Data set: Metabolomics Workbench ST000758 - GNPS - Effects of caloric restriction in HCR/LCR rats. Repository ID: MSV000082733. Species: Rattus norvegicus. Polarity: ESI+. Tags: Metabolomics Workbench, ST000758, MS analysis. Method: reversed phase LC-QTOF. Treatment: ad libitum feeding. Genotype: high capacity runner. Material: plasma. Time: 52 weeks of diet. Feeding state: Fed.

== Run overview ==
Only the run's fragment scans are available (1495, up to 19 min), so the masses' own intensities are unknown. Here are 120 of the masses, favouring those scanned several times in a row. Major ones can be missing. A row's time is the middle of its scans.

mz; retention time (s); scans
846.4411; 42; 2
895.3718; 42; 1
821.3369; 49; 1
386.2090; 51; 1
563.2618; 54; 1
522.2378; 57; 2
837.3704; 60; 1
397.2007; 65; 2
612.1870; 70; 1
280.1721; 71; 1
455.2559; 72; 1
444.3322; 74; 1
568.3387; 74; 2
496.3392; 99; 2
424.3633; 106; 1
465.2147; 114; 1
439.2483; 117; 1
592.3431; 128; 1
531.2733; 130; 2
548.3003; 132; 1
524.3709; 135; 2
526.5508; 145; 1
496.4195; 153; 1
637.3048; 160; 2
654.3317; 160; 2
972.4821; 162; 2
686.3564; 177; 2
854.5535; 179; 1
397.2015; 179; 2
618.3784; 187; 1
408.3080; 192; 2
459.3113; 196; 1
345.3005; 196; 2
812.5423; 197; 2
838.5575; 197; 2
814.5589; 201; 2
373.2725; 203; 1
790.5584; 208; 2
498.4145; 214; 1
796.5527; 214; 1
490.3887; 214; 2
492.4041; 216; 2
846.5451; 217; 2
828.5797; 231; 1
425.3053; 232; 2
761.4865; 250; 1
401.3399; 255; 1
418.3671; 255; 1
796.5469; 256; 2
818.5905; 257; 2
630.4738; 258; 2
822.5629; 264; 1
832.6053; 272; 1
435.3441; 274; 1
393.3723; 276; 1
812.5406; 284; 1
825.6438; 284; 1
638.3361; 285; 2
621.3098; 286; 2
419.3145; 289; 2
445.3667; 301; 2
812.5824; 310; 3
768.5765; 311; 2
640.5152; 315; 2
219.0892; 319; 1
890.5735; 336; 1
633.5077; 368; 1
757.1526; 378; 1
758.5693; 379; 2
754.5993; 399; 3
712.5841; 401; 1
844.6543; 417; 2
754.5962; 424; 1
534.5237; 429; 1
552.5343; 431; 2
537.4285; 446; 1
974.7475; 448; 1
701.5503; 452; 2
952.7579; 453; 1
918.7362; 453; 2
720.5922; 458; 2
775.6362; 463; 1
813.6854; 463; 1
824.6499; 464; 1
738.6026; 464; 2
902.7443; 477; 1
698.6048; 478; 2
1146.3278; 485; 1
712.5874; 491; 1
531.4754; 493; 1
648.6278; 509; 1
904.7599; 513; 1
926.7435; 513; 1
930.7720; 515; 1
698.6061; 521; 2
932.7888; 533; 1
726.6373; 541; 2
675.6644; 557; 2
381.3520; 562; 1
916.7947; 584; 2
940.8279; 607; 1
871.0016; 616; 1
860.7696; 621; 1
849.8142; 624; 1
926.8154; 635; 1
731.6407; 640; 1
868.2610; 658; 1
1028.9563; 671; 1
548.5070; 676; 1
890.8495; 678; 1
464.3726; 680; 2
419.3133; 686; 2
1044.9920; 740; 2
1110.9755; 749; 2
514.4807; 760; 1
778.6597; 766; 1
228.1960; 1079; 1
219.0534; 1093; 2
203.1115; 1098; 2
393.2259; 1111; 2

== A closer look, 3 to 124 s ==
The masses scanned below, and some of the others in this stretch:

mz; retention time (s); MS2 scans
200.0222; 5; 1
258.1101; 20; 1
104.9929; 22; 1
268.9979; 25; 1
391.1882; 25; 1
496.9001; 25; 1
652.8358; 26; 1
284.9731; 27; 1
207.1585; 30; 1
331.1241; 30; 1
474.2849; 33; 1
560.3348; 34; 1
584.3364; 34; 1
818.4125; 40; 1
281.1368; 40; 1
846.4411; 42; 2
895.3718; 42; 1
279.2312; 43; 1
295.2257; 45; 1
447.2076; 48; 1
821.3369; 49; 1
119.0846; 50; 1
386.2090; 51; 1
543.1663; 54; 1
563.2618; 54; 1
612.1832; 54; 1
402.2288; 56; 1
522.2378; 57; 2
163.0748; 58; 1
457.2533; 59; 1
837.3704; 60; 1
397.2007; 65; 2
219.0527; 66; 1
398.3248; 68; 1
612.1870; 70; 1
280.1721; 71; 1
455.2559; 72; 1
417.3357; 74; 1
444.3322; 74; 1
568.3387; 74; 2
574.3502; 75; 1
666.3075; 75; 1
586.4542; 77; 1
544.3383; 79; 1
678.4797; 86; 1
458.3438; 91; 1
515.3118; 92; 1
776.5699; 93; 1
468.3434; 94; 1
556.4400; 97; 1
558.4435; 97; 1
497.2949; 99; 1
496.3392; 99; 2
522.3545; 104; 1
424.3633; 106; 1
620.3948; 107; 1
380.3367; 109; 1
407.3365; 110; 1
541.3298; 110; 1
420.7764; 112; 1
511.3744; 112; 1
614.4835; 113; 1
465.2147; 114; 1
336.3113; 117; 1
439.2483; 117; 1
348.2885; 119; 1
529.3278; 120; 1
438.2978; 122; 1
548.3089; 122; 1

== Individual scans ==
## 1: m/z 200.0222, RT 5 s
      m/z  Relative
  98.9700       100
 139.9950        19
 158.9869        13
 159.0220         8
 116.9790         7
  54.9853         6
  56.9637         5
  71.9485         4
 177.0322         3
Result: Likely calcium adduct ion: CaC6H10NO4+. This scan alone may not settle the call.

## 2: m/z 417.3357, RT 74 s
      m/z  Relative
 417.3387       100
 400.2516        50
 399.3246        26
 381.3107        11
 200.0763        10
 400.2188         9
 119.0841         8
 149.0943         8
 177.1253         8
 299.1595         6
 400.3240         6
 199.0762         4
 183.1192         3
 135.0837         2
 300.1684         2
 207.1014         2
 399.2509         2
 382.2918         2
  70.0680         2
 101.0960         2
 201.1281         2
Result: C27H45O3+; most likely C27H44O3 as [M+H]+. No structure assigned.

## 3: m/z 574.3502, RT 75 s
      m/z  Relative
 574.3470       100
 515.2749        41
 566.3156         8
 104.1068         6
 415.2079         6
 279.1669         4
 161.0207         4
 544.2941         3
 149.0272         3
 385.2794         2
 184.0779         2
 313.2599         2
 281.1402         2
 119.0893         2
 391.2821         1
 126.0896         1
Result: Ion formula probably C27H54NNaO8P+. This scan alone may not settle the call.
Assigned peaks: m/z 104.1068 C5H14NO+ | m/z 281.1402 C15H21O5+ | m/z 515.2749 C24H45NaO8P+ (loss of C3H9N) | m/z 574.3470 C27H54NNaO8P+ (precursor)

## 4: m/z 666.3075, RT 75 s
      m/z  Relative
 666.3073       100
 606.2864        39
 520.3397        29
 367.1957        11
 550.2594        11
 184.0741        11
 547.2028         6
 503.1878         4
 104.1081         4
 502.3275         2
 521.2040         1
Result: Precursor loses C2H4O2 to 606.2864. Low-mass fragments fit 104.1081 C5H14NO+.

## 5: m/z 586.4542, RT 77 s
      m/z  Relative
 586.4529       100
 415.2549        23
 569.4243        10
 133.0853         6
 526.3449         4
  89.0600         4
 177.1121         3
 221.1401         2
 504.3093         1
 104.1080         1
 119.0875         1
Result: Tentatively CCCCCCCCCCCOCCOCCOCCOCCOCCOCCOCCOCCOCCO or a related isomer (C29H60O10, [M+NH4]+). Class: Organooxygen compounds.
Candidates for C29H60O10 [M+NH4]+, with the chance of each: 0.24 CCCCCCCCCCCOCCOCCOCCOCCOCCOCCOCCOCCOCCO | 0.05 CCCCCCCCCC(C)OCCOCCOCCOCCOCCOCCOCCOCCOCCO (in silico) | 0.71 not listed
Assigned peaks: m/z 89.0600 C4H9O2+ | m/z 133.0853 C6H13O3+ | m/z 177.1121 C8H17O4+ | m/z 415.2549 C18H39O10+ (loss of C11H25N) | m/z 569.4243 C29H61O10+ (loss of NH3) | m/z 586.4529 C29H64NO10+ (precursor)

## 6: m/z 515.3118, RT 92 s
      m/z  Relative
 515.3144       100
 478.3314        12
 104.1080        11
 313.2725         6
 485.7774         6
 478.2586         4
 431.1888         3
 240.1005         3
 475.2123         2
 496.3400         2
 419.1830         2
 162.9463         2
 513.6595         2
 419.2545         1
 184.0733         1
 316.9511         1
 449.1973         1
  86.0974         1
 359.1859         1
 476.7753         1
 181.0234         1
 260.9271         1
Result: Low-mass fragments fit 104.1080 C5H14NO+, 86.0974 C5H12N+. Possible markers: 104.1080 (choline).

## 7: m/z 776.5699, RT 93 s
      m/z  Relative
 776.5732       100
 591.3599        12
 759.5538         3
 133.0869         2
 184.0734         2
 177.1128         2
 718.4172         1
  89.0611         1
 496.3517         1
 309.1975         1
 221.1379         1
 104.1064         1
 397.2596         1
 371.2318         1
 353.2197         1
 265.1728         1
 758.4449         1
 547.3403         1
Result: C38H82NO14+; most likely C38H78O14 as [M+NH4]+. No structure assigned. Class: Organooxygen compounds.
Candidates for C38H78O14 [M+NH4]+, with the chance of each: 0.21 CCCCCCCCCCCCOCCOCCOCCOCCOCCOCCOCCOCCOCCOCCOCCOCCOCCO | 0.79 not listed
Assigned peaks: m/z 133.0869 C6H13O3+ | m/z 177.1128 C8H17O4+ | m/z 221.1379 C10H21O5+ | m/z 397.2596 C22H37O6+ | m/z 591.3599 C26H55O14+ (loss of C12H27N) | m/z 776.5732 C38H82NO14+ (precursor)

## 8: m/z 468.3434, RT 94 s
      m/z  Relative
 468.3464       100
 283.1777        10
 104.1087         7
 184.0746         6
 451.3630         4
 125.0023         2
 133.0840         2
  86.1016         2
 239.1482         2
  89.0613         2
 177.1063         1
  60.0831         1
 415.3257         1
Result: Composition C23H51NO6P+; not identified further. This scan alone may not settle the call.

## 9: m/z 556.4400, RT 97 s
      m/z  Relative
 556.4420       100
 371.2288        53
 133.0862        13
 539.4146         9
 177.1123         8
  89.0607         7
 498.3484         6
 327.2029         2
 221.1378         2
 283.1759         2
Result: [M+NH4]+ of C28H58O9; probably Octaethylene glycol monododecyl ether, CCCCCCCCCCCCOCCOCCOCCOCCOCCOCCOCCOCCO or a near isomer. Class: Organooxygen compounds.
Assigned peaks: m/z 89.0607 C4H9O2+ | m/z 133.0862 C6H13O3+ | m/z 177.1123 C8H17O4+ | m/z 327.2029 C14H31O8+ | m/z 371.2288 C16H35O9+ (loss of C12H27N) | m/z 539.4146 C28H59O9+ (loss of NH3) | m/z 556.4420 C28H62NO9+ (precursor)

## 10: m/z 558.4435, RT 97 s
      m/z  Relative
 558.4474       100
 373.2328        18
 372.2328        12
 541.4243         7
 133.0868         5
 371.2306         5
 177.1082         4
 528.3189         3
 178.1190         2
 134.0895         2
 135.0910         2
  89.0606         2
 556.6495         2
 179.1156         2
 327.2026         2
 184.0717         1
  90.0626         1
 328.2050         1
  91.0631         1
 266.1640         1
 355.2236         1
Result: Low-mass fragments fit 135.0910 C8H11N2+, 133.0868 C6H13O3+, 89.0606 C4H9O2+. Possible markers: 133.0868 (polyethylene glycol unit).

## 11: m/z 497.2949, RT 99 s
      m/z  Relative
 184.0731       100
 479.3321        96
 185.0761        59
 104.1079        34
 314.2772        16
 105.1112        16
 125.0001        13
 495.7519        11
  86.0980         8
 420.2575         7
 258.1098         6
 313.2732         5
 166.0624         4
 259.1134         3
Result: Ion formula probably C22H46N2O8P+.

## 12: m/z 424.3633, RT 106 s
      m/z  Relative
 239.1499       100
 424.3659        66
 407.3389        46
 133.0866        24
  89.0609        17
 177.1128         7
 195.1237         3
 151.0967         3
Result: [M+NH4]+ of C22H46O6; probably Laureth-5, CCCCCCCCCCCCOCCOCCOCCOCCOCCO or a near isomer. Class: Organooxygen compounds.
Assigned peaks: m/z 239.1499 C10H23O6+ (loss of C12H27N) | m/z 407.3389 C22H47O6+ (loss of NH3) | m/z 424.3659 C22H50NO6+ (precursor)

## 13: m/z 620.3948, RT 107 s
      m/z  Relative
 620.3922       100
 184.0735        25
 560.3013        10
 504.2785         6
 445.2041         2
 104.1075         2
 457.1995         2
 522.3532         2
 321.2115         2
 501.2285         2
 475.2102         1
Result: Ion formula probably C31H59NO9P+. Class: Glycerophospholipids.
Assigned peaks: m/z 104.1075 C5H14NO+ | m/z 184.0735 C5H15NO4P+ | m/z 620.3922 C31H59NO9P+ (precursor)

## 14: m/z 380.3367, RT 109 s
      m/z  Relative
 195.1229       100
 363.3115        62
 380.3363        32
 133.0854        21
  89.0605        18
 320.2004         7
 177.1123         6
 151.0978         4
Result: [M+NH4]+ of C20H42O5; probably 3,6,9,12-Tetraoxatetracosan-1-ol, CCCCCCCCCCCCOCCOCCOCCOCCO or a near isomer. Class: Organooxygen compounds.
Assigned peaks: m/z 195.1229 C8H19O5+ (loss of C12H27N) | m/z 363.3115 C20H43O5+ (loss of NH3) | m/z 380.3363 C20H46NO5+ (precursor)

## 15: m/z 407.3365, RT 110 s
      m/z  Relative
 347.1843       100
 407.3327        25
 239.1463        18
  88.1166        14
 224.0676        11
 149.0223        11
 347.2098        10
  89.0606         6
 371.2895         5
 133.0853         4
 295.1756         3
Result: Comes out with scan 12, and the two masses fit one molecule, C22H46O6, as [M+NH4]+ there and [M+H]+ here. That would make the ion C22H47O6+.

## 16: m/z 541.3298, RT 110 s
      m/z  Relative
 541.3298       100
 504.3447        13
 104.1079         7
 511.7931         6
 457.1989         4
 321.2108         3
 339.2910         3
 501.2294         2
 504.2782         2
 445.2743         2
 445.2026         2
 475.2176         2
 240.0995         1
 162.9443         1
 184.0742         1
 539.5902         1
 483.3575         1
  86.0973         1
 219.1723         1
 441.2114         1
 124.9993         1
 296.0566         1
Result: Low-mass fragments fit 104.1079 C5H14NO+, 86.0973 C5H12N+. Possible markers: 104.1079 (choline).

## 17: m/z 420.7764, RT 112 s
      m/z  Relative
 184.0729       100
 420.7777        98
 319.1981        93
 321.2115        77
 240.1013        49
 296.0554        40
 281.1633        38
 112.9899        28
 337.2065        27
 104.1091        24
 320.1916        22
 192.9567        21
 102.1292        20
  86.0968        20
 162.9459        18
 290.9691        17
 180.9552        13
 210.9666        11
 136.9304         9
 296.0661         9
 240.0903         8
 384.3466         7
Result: Low-mass fragments fit 86.0968 C5H12N+.

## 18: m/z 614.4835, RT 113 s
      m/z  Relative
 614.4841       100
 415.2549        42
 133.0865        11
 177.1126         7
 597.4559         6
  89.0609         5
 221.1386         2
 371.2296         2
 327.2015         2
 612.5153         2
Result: C31H68NO10+; most likely C31H64O10 as [M+NH4]+. No structure assigned.
Candidates for C31H64O10 [M+NH4]+, with the chance of each: 0.05 CCCCCCCCCCCCCOCCOCCOCCOCCOCCOCCOCCOCCOCCO | 0.05 CCCCCCCC(CCCCC)OCCOCCOCCOCCOCCOCCOCCOCCOCCO | 0.03 CCCCCCCCCCCC(C)OCCOCCOCCOCCOCCOCCOCCOCCOCCO (in silico) | 0.87 not listed
Assigned peaks: m/z 133.0865 C6H13O3+ | m/z 177.1126 C8H17O4+ | m/z 221.1386 C10H21O5+ | m/z 371.2296 C16H35O9+ | m/z 415.2549 C18H39O10+ (loss of C13H29N) | m/z 597.4559 C31H65O10+ (loss of NH3) | m/z 614.4841 C31H68NO10+ (precursor)

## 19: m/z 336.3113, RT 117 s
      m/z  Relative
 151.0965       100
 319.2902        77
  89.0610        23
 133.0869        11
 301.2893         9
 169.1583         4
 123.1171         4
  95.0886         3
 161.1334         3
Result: Tentatively Triethylene Glycol Monododecyl Ether, CCCCCCCCCCCCOCCOCCOCCO or a related isomer (C18H38O4, [M+NH4]+). Class: Organooxygen compounds. This scan alone may not settle the call.
Assigned peaks: m/z 151.0965 C6H15O4+ (loss of C12H27N)

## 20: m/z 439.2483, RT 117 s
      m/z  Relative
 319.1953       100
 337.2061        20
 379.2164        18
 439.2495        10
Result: No confident match or formula.

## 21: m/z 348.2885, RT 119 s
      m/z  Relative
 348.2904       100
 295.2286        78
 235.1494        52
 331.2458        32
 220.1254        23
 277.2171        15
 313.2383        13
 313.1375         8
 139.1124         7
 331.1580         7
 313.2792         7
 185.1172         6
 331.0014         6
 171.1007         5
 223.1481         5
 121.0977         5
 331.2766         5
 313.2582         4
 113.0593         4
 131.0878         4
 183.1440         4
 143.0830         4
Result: Ion formula probably C22H38NO2+. This scan alone may not settle the call.

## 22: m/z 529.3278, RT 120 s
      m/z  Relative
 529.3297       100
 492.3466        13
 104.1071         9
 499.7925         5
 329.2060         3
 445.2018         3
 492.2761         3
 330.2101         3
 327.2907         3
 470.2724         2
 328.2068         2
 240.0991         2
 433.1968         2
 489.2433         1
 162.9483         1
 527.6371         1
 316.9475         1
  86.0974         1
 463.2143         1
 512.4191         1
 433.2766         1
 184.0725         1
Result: Low-mass fragments fit 104.1071 C5H14NO+, 86.0974 C5H12N+. Possible markers: 104.1071 (choline).

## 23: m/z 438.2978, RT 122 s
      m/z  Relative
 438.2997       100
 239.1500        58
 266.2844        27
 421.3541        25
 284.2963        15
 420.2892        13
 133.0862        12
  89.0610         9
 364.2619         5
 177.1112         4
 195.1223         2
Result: Ion formula probably C21H45NO6P+.

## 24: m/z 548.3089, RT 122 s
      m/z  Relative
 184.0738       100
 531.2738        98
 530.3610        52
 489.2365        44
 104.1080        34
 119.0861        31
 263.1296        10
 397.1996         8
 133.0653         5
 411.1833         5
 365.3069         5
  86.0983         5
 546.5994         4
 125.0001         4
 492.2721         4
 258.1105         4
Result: Precursor loses C3H9N to 489.2365. Low-mass fragments fit 119.0861 C9H11+, 104.1080 C5H14NO+. Possible markers: 104.1080 (choline).

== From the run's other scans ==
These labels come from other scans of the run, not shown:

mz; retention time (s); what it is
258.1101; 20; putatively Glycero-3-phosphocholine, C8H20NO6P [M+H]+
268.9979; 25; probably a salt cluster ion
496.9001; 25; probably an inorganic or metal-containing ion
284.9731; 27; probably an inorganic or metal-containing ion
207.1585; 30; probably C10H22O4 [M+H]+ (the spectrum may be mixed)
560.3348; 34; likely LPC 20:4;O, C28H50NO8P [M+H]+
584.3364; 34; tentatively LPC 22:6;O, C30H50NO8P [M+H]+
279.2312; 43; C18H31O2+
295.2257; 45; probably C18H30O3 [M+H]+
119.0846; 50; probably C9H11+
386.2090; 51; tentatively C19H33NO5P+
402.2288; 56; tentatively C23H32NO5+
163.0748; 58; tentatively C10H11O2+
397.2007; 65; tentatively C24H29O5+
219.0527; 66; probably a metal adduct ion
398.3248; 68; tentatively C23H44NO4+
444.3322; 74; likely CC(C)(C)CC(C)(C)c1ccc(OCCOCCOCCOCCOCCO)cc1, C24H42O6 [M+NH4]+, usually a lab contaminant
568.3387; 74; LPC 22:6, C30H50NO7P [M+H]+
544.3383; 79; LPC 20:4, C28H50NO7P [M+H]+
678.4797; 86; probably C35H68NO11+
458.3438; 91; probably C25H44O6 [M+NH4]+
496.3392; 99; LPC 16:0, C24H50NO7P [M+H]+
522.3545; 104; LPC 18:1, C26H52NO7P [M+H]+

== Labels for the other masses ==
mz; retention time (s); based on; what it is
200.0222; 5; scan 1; probably a calcium adduct ion
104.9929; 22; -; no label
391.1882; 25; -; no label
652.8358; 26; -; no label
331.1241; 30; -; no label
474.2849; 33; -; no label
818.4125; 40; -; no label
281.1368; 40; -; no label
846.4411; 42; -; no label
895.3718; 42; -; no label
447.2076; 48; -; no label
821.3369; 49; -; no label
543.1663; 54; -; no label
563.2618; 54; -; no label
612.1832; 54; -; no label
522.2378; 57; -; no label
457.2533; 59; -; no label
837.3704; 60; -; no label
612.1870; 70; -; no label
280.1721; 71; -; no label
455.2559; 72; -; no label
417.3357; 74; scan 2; probably C27H44O3 [M+H]+
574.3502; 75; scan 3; tentatively C27H54NNaO8P+
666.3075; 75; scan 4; no label
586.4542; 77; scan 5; tentatively CCCCCCCCCCCOCCOCCOCCOCCOCCOCCOCCOCCOCCO or an isomer, C29H60O10 [M+NH4]+, usually a lab contaminant
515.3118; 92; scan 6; no label
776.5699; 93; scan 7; probably C38H78O14 [M+NH4]+
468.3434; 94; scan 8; probably C23H51NO6P+
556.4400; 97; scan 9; likely Octaethylene glycol monododecyl ether or an isomer, C28H58O9 [M+NH4]+, usually a lab contaminant
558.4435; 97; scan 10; no label
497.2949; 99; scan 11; tentatively C22H46N2O8P+
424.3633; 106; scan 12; likely Laureth-5 or an isomer, C22H46O6 [M+NH4]+, usually a lab contaminant
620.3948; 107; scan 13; tentatively C31H59NO9P+
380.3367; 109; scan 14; likely 3,6,9,12-Tetraoxatetracosan-1-ol or an isomer, C20H42O5 [M+NH4]+, usually a lab contaminant
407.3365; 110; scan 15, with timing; probably [M+H]+ of the molecule that gives 424.3633 (likely Laureth-5 or an isomer), usually a lab contaminant
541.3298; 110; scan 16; no label
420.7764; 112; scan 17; no label
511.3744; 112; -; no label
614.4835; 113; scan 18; probably C31H64O10 [M+NH4]+
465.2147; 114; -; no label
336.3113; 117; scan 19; tentatively Triethylene Glycol Monododecyl Ether or an isomer, C18H38O4 [M+NH4]+, usually a lab contaminant
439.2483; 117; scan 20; no label
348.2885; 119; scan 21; tentatively C22H38NO2+
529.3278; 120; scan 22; no label
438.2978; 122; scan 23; tentatively C21H45NO6P+
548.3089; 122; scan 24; no label

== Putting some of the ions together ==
- At 106 s, 2 masses probably come from one molecule, likely Laureth-5 or an isomer (C22H46O6), usually a lab contaminant: 424.3633 [M+NH4]+ and 407.3365 [M+H]+.